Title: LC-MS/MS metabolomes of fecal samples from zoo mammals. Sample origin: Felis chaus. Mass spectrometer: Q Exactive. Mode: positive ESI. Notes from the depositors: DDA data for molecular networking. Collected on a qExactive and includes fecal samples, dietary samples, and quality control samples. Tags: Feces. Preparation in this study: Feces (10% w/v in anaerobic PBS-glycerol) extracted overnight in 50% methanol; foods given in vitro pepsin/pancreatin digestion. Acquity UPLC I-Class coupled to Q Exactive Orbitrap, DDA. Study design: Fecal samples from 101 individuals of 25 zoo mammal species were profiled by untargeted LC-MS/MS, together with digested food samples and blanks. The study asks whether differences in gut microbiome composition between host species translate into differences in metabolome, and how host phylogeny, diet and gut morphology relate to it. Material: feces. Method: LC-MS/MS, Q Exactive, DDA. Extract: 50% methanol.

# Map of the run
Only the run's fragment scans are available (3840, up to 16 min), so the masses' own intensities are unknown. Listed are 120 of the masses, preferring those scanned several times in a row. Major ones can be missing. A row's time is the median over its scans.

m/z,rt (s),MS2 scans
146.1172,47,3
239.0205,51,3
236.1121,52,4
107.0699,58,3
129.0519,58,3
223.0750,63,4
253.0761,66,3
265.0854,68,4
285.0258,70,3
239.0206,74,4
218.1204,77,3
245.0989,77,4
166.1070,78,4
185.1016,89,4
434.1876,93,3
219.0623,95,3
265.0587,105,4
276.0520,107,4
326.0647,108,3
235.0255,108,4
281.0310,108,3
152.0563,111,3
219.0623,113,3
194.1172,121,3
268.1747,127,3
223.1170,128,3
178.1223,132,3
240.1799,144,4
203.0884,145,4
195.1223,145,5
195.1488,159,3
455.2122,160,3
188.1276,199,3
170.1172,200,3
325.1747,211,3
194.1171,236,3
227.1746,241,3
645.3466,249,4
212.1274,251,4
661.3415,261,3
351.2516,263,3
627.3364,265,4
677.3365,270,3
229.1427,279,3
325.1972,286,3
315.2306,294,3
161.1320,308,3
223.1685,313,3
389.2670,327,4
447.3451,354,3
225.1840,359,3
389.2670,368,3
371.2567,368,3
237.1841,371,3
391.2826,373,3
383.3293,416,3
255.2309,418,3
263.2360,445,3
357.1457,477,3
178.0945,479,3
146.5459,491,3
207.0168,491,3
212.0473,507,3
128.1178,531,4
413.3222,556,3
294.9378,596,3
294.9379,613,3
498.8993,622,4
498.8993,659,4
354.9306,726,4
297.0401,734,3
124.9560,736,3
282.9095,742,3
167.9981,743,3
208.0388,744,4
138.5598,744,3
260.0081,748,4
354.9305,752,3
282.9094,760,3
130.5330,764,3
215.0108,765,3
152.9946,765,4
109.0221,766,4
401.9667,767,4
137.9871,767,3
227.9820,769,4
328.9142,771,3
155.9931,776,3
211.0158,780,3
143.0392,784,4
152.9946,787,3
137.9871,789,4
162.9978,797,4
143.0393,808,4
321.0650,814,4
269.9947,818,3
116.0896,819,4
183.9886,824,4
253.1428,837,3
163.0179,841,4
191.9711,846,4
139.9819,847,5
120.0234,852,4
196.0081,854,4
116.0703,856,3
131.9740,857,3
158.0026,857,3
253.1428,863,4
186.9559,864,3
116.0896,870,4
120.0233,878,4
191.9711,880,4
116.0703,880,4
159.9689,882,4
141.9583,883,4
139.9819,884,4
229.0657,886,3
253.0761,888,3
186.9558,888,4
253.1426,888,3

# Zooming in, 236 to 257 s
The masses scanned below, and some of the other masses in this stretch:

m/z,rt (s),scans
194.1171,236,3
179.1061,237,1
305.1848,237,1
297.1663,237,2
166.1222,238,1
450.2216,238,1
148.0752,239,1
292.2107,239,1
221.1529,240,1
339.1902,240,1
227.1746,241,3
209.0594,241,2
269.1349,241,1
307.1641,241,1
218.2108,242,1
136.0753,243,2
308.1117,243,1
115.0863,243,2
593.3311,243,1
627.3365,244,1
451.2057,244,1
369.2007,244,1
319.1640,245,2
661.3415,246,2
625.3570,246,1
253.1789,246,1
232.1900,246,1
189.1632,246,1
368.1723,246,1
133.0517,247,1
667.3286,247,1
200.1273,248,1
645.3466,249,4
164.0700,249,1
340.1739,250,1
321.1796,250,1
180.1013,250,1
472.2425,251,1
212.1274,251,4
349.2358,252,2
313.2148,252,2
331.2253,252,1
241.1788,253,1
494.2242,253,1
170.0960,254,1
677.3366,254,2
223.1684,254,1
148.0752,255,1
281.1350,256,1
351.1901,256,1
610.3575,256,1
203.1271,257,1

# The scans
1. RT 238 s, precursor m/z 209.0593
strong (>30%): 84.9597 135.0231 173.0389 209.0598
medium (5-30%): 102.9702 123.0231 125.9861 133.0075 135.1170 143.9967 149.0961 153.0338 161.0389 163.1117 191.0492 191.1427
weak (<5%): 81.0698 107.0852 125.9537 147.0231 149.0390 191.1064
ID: Ion formula C14H9O2+; adduct and structure open. Possibly formed in the source. (p = 0.94)

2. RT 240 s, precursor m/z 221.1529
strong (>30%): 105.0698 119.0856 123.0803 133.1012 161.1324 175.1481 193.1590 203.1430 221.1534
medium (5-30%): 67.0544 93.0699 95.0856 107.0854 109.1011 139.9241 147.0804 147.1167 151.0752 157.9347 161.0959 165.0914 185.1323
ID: Ion formula C14H21O2+; adduct and structure open. (p = 1.00).
Fragment ions: m/z 67.0544 C5H7+; m/z 93.0699 C7H9+; m/z 95.0856 C7H11+; m/z 105.0698 C8H9+; m/z 107.0854 C8H11+; m/z 109.1011 C8H13+; m/z 119.0856 C9H11+; m/z 123.0803 C8H11O+; m/z 133.1012 C10H13+; m/z 147.0804 C10H11O+; m/z 147.1167 C11H15+; m/z 151.0752 C9H11O2+; m/z 161.0959 C11H13O+; m/z 161.1324 C12H17+; m/z 165.0914 C10H13O2+; m/z 175.1481 C13H19+; m/z 185.1323 C14H17+; m/z 193.1590 C13H21O+; m/z 203.1430 C14H19O+; m/z 221.1534 precursor

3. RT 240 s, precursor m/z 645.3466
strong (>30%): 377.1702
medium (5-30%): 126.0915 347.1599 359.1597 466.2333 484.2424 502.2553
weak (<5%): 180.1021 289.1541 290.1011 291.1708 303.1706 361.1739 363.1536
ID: Likely formula C33H48N4O9 ([M+H]+, ion C33H49N4O9+). (p = 0.72).
Fragment ions: m/z 126.0915 C7H12NO+; m/z 347.1599 C18H23N2O5+; m/z 359.1597 C19H23N2O5+; m/z 377.1702 C19H25N2O6+; m/z 466.2333 C26H32N3O5+; m/z 502.2553 C26H36N3O7+

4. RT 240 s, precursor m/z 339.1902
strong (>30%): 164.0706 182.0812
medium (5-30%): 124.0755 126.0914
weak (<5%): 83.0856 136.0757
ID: Formula C17H26N2O5 ([M+H]+), rings plus double bonds: 6. No structure assigned.
Fragment ions: m/z 124.0755 C7H10NO+; m/z 126.0914 C7H12NO+; m/z 164.0706 C9H10NO2+; m/z 182.0812 C9H12NO3+

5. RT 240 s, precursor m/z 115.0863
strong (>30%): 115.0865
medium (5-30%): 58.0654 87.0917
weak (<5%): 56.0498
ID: Tentatively 1,3-Dimethyl-2-imidazolidinone, CN1CCN(C)C1=O (C5H10N2O, [M+H]+). (p = 0.68).
Fragment ions: m/z 56.0498 C3H6N+; m/z 58.0654 C3H8N+; m/z 87.0917 C4H11N2+; m/z 115.0865 precursor
Possible structures for C5H10N2O [M+H]+ (probability): 0.68 1,3-Dimethyl-2-imidazolidinone, CN1CCN(C)C1=O; 0.07 1-methylpiperazin-2-one, CN1CCNCC1=O; 0.25 none of these

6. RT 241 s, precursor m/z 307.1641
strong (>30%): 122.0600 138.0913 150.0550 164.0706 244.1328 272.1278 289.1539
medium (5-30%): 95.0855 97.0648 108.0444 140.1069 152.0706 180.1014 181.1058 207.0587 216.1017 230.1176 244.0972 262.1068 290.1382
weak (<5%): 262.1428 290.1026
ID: Ion formula C16H23N2O4+; adduct and structure open. (p = 0.98).
Fragment ions: m/z 95.0855 C7H11+; m/z 97.0648 C6H9O+; m/z 108.0444 C6H6NO+; m/z 122.0600 C7H8NO+; m/z 138.0913 C8H12NO+; m/z 140.1069 C8H14NO+; m/z 150.0550 C8H8NO2+; m/z 152.0706 C8H10NO2+; m/z 164.0706 C9H10NO2+; m/z 180.1014 C10H14NO2+; m/z 216.1017 C13H14NO2+; m/z 230.1176 C14H16NO2+; m/z 244.0972 C14H14NO3+; m/z 244.1328 C15H18NO2+; m/z 262.1068 C14H16NO4+; m/z 262.1428 C15H20NO3+; m/z 272.1278 C16H18NO3+; m/z 289.1539 C16H21N2O3+; m/z 290.1382 C16H20NO4+

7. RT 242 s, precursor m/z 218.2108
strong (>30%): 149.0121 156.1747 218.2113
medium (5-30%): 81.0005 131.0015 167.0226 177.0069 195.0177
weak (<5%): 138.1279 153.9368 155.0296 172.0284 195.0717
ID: Likely formula C12H27NO2 ([M+H]+, ion C12H28NO2+). (p = 0.98).
Fragment ions: m/z 156.1747 C10H22N+; m/z 218.2113 precursor
Possible structures for C12H27NO2 [M+H]+ (probability): 0.29 2-[2-(octylamino)ethoxy]ethanol, CCCCCCCCNCCOCCO; 0.71 none of these

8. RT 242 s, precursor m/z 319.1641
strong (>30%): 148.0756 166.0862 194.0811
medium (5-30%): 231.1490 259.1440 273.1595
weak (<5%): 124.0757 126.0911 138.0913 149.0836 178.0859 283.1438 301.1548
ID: Likely formula C17H22N2O4 ([M+H]+, ion C17H23N2O4+). (p = 0.95).
Fragment ions: m/z 148.0756 C9H10NO+; m/z 166.0862 C9H12NO2+; m/z 194.0811 C10H12NO3+; m/z 231.1490 C14H19N2O+; m/z 259.1440 C15H19N2O2+; m/z 273.1595 C16H21N2O2+; m/z 301.1548 C17H21N2O3+

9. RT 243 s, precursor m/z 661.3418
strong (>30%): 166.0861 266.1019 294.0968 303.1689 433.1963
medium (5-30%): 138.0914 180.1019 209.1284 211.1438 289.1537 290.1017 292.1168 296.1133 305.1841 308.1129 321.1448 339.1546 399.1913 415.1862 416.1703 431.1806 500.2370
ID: Low-mass fragments fit 138.0914 C8H12NO+. Tentative formulas, best first: C33H49N4O10+, score 0.13. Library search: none.

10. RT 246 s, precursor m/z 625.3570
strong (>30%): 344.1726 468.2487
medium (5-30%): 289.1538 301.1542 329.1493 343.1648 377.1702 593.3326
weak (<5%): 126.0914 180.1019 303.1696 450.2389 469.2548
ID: Likely formula C34H48N4O7 ([M+H]+, ion C34H49N4O7+). (p = 0.97).
Fragment ions: m/z 289.1538 C16H21N2O3+; m/z 301.1542 C17H21N2O3+; m/z 329.1493 C18H21N2O4+; m/z 343.1648 C19H23N2O4+; m/z 344.1726 C19H24N2O4+•; m/z 377.1702 C19H25N2O6+; m/z 468.2487 C26H34N3O5+; m/z 593.3326 C33H45N4O6+

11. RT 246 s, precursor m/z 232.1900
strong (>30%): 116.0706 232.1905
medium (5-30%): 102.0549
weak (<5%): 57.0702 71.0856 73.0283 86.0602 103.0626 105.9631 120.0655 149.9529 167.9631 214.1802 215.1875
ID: Likely formula C12H25NO3 ([M+H]+, ion C12H26NO3+). (p = 0.88).
Fragment ions: m/z 71.0856 C5H11+; m/z 73.0283 C3H5O2+; m/z 102.0549 C4H8NO2+; m/z 116.0706 C5H10NO2+; m/z 214.1802 C12H24NO2+; m/z 232.1905 precursor

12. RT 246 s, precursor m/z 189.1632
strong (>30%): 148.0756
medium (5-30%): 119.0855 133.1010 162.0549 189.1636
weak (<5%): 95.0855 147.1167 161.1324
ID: Best ion formula, uncertain: C14H21+. Possibly formed in the source. Much of the strong signal is not assigned to this ion.

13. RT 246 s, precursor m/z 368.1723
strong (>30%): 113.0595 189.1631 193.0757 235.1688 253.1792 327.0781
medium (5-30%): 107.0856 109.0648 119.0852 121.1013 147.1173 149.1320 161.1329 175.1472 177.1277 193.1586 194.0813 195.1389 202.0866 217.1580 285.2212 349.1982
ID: Low-mass fragments fit 161.1329 C12H17+, 149.1320 C11H17+, 147.1173 C11H15+, 121.1013 C9H13+, 119.0852 C9H11+, 113.0595 C6H9O2+, 109.0648 C7H9O+, 107.0856 C8H11+. Formula: undetermined. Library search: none.

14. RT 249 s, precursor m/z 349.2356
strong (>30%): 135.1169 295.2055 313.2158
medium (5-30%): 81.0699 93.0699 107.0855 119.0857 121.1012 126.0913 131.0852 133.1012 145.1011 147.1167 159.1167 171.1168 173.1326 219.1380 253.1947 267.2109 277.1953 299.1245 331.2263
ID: [M+H]+ of C21H32O4; probably Alfadolone, CC12CC(=O)C3C(CCC4CC(O)CCC43C)C1CCC2C(=O)CO or a near isomer. (p = 0.82).
Fragment ions: m/z 81.0699 C6H9+; m/z 93.0699 C7H9+; m/z 107.0855 C8H11+; m/z 119.0857 C9H11+; m/z 121.1012 C9H13+; m/z 131.0852 C10H11+; m/z 133.1012 C10H13+; m/z 135.1169 C10H15+; m/z 145.1011 C11H13+; m/z 147.1167 C11H15+; m/z 159.1167 C12H15+; m/z 171.1168 C13H15+; m/z 173.1326 C13H17+; m/z 219.1380 C14H19O2+; m/z 253.1947 C19H25+; m/z 267.2109 C20H27+; m/z 277.1953 C21H25+; m/z 295.2055 C21H27O+; m/z 313.2158 C21H29O2+; m/z 331.2263 C21H31O3+
Possible structures (probability): 0.44 Alfadolone, CC12CC(=O)C3C(CCC4CC(O)CCC43C)C1CCC2C(=O)CO as [M+H]+; 0.17 CC(=O)C1(O)CCC2C3CCC4CC(O)CCC4(C)C3C(=O)CC21C as [M+H]+; 0.17 CC12CCC(O)CC1CCC1C2C(O)CC2(C)C1CCC2(O)C(=O)CO as [M+H-H2O]+; 0.04 CC12CCCC=C1CCC1C2C(O)CC2(C)C1CCC2(O)C(=O)CO as [M+H]+; 0.04 CC12CC(=O)C3C(CCC4CC(O)CCC43C)C1CCC2CC(=O)O as [M+H]+; 0.14 none of these

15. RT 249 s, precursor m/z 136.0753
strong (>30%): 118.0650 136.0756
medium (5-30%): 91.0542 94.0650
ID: Ion formula C8H10NO+; adduct and structure open. (p = 1.00).
Fragment ions: m/z 91.0542 C7H7+; m/z 94.0650 C6H8N+; m/z 118.0650 C8H8N+; m/z 136.0756 precursor

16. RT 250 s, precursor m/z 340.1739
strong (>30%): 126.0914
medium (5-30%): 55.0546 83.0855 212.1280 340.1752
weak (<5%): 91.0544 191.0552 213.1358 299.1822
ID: Level 4: C17H26NO6+.
Fragment ions: m/z 55.0546 C4H7+; m/z 83.0855 C6H11+; m/z 212.1280 C11H18NO3+; m/z 340.1752 precursor

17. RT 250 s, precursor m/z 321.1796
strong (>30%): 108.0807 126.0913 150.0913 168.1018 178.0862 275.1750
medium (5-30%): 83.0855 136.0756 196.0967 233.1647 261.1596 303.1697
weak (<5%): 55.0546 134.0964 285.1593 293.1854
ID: Likely formula C17H24N2O4 ([M+H]+, ion C17H25N2O4+). (p = 0.92).
Fragment ions: m/z 83.0855 C6H11+; m/z 108.0807 C7H10N+; m/z 126.0913 C7H12NO+; m/z 136.0756 C8H10NO+; m/z 150.0913 C9H12NO+; m/z 168.1018 C9H14NO2+; m/z 178.0862 C10H12NO2+; m/z 196.0967 C10H14NO3+; m/z 233.1647 C14H21N2O+; m/z 261.1596 C15H21N2O2+; m/z 275.1750 C16H23N2O2+; m/z 285.1593 C17H21N2O2+; m/z 303.1697 C17H23N2O3+

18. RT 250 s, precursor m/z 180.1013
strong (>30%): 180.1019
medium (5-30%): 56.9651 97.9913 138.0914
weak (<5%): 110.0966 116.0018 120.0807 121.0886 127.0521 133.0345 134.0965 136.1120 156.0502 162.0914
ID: Best ion formula, uncertain: C10H14NO2+.

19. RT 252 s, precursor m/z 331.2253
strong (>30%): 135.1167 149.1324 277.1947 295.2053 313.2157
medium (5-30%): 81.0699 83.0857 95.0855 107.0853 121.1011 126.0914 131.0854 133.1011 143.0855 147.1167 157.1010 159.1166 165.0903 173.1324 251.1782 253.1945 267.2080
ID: Elutes with scan 14, and the two masses fit one molecule, C21H32O4, as [M+H]+ there and [M+H-H2O]+ here. The ion is then C21H31O3+.
Fragment ions: m/z 81.0699 C6H9+; m/z 83.0857 C6H11+; m/z 95.0855 C7H11+; m/z 107.0853 C8H11+; m/z 121.1011 C9H13+; m/z 131.0854 C10H11+; m/z 133.1011 C10H13+; m/z 135.1167 C10H15+; m/z 143.0855 C11H11+; m/z 147.1167 C11H15+; m/z 149.1324 C11H17+; m/z 157.1010 C12H13+; m/z 159.1166 C12H15+; m/z 165.0903 C10H13O2+; m/z 173.1324 C13H17+; m/z 253.1945 C19H25+; m/z 277.1947 C21H25+; m/z 295.2053 C21H27O+; m/z 313.2157 C21H29O2+

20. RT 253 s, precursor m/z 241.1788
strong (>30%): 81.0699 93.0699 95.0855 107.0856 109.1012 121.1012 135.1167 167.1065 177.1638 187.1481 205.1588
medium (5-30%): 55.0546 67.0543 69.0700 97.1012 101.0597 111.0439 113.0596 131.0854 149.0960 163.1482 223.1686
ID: Ion formula C14H25O3+; adduct and structure open. (p = 0.99).
Fragment ions: m/z 55.0546 C4H7+; m/z 67.0543 C5H7+; m/z 69.0700 C5H9+; m/z 81.0699 C6H9+; m/z 93.0699 C7H9+; m/z 95.0855 C7H11+; m/z 97.1012 C7H13+; m/z 101.0597 C5H9O2+; m/z 107.0856 C8H11+; m/z 109.1012 C8H13+; m/z 111.0439 C6H7O2+; m/z 113.0596 C6H9O2+; m/z 121.1012 C9H13+; m/z 131.0854 C10H11+; m/z 135.1167 C10H15+; m/z 163.1482 C12H19+; m/z 167.1065 C10H15O2+; m/z 177.1638 C13H21+; m/z 187.1481 C14H19+; m/z 205.1588 C14H21O+; m/z 223.1686 C14H23O2+

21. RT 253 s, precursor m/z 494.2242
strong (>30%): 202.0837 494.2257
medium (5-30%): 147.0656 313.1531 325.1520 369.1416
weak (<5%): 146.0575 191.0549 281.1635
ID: Low-mass fragments fit 147.0656 C6H11O4+. Formula: undetermined. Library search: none.

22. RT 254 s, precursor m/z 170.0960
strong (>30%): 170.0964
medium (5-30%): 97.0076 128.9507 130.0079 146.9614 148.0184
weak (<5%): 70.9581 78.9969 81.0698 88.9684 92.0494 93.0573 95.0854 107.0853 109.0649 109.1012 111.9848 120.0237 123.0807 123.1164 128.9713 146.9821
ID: Best ion formula, uncertain: C12H12N+.

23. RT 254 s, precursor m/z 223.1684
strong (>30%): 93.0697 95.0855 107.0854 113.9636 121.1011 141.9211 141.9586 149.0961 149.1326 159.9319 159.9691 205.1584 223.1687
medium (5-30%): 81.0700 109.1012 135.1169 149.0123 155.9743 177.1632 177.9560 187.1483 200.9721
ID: Ion formula C14H23O2+; adduct and structure open. (p = 0.99).
Fragment ions: m/z 81.0700 C6H9+; m/z 93.0697 C7H9+; m/z 95.0855 C7H11+; m/z 107.0854 C8H11+; m/z 109.1012 C8H13+; m/z 121.1011 C9H13+; m/z 135.1169 C10H15+; m/z 149.0961 C10H13O+; m/z 149.1326 C11H17+; m/z 177.1632 C13H21+; m/z 187.1483 C14H19+; m/z 205.1584 C14H21O+; m/z 223.1687 precursor
Possible structures for C14H22O2 [M+H]+ (probability): 0.07 Kobusone, CC1(C)CC2C(=O)CCC3OC3(C)CCC21; 0.07 CC12CCC(C1)C(C)(C)C1(CCCO1)C2=O; 0.86 none of these

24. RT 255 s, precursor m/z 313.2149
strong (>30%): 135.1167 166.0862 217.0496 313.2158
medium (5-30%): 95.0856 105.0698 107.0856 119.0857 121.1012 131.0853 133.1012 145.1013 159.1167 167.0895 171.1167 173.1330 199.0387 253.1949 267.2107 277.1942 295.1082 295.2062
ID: Elutes with scan 14, and together they fit one molecule, C21H32O4, as [M+H]+ there and [M+H-2H2O]+ here. The ion is then C21H29O2+.
Fragment ions: m/z 95.0856 C7H11+; m/z 105.0698 C8H9+; m/z 107.0856 C8H11+; m/z 119.0857 C9H11+; m/z 121.1012 C9H13+; m/z 131.0853 C10H11+; m/z 133.1012 C10H13+; m/z 135.1167 C10H15+; m/z 145.1013 C11H13+; m/z 159.1167 C12H15+; m/z 171.1167 C13H15+; m/z 173.1330 C13H17+; m/z 253.1949 C19H25+; m/z 267.2107 C20H27+; m/z 277.1942 C21H25+; m/z 295.2062 C21H27O+; m/z 313.2158 precursor

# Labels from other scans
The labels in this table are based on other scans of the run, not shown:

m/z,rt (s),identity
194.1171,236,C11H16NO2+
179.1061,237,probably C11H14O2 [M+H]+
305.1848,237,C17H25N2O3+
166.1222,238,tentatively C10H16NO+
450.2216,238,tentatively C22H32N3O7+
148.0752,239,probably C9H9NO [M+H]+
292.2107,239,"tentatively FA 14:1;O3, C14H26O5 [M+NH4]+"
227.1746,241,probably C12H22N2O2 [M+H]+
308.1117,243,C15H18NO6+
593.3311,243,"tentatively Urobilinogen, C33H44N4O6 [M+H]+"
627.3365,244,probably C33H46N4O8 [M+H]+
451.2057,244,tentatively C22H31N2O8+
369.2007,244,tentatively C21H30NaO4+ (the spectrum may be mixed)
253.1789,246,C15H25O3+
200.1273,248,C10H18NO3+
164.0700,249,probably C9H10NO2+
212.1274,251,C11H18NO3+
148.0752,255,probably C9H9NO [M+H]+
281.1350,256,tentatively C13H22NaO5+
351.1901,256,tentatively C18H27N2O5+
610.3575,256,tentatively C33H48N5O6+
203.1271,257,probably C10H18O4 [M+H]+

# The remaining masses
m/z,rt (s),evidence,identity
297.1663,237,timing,probably [M+Na]+ of the molecule that gives 292.2107 (tentatively FA 14:1;O3)
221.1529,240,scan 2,C14H21O2+
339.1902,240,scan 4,probably C17H26N2O5 [M+H]+
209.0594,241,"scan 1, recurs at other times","probably C14H9O2+ (perhaps background, or a peak's tail)"
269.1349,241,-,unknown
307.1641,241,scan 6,C16H23N2O4+
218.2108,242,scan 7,probably C12H27NO2 [M+H]+
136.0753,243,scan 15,C8H10NO+
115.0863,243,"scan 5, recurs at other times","tentatively 1,3-Dimethyl-2-imidazolidinone, C5H10N2O [M+H]+ (perhaps background, or a peak's tail)"
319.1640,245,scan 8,probably C17H22N2O4 [M+H]+
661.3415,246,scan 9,unknown
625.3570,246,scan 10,probably C34H48N4O7 [M+H]+
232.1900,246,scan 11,probably C12H25NO3 [M+H]+
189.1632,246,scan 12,tentatively C14H21+ (the spectrum may be mixed)
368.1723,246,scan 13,unknown
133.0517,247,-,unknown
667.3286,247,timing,probably [M+Na]+ of the molecule that gives 645.3466 (C33H48N4O9)
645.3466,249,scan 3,probably C33H48N4O9 [M+H]+
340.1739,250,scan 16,C17H26NO6+
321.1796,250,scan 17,probably C17H24N2O4 [M+H]+
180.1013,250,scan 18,tentatively C10H14NO2+
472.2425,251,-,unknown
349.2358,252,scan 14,"likely Alfadolone or an isomer, C21H32O4 [M+H]+"
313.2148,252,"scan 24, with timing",probably [M+H-2H2O]+ of the molecule that gives 349.2358 (likely Alfadolone or an isomer)
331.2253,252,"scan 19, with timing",probably [M+H-H2O]+ of the molecule that gives 349.2358 (likely Alfadolone or an isomer)
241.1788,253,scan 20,C14H25O3+
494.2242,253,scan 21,unknown
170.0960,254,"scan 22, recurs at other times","tentatively C12H12N+ (perhaps background, or a peak's tail)"
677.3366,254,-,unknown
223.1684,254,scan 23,C14H23O2+

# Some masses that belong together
- At 239 s, 2 masses probably come from one molecule, tentatively FA 14:1;O3 (C14H26O5): 292.2107 [M+NH4]+ and 297.1663 [M+Na]+.
- At 249 s, 2 masses probably come from one molecule, C33H48N4O9: 645.3466 [M+H]+ and 667.3286 [M+Na]+.
- At 252 s, 3 masses probably come from one molecule, likely Alfadolone or an isomer (C21H32O4): 349.2358 [M+H]+, 331.2253 [M+H-H2O]+ and 313.2148 [M+H-2H2O]+.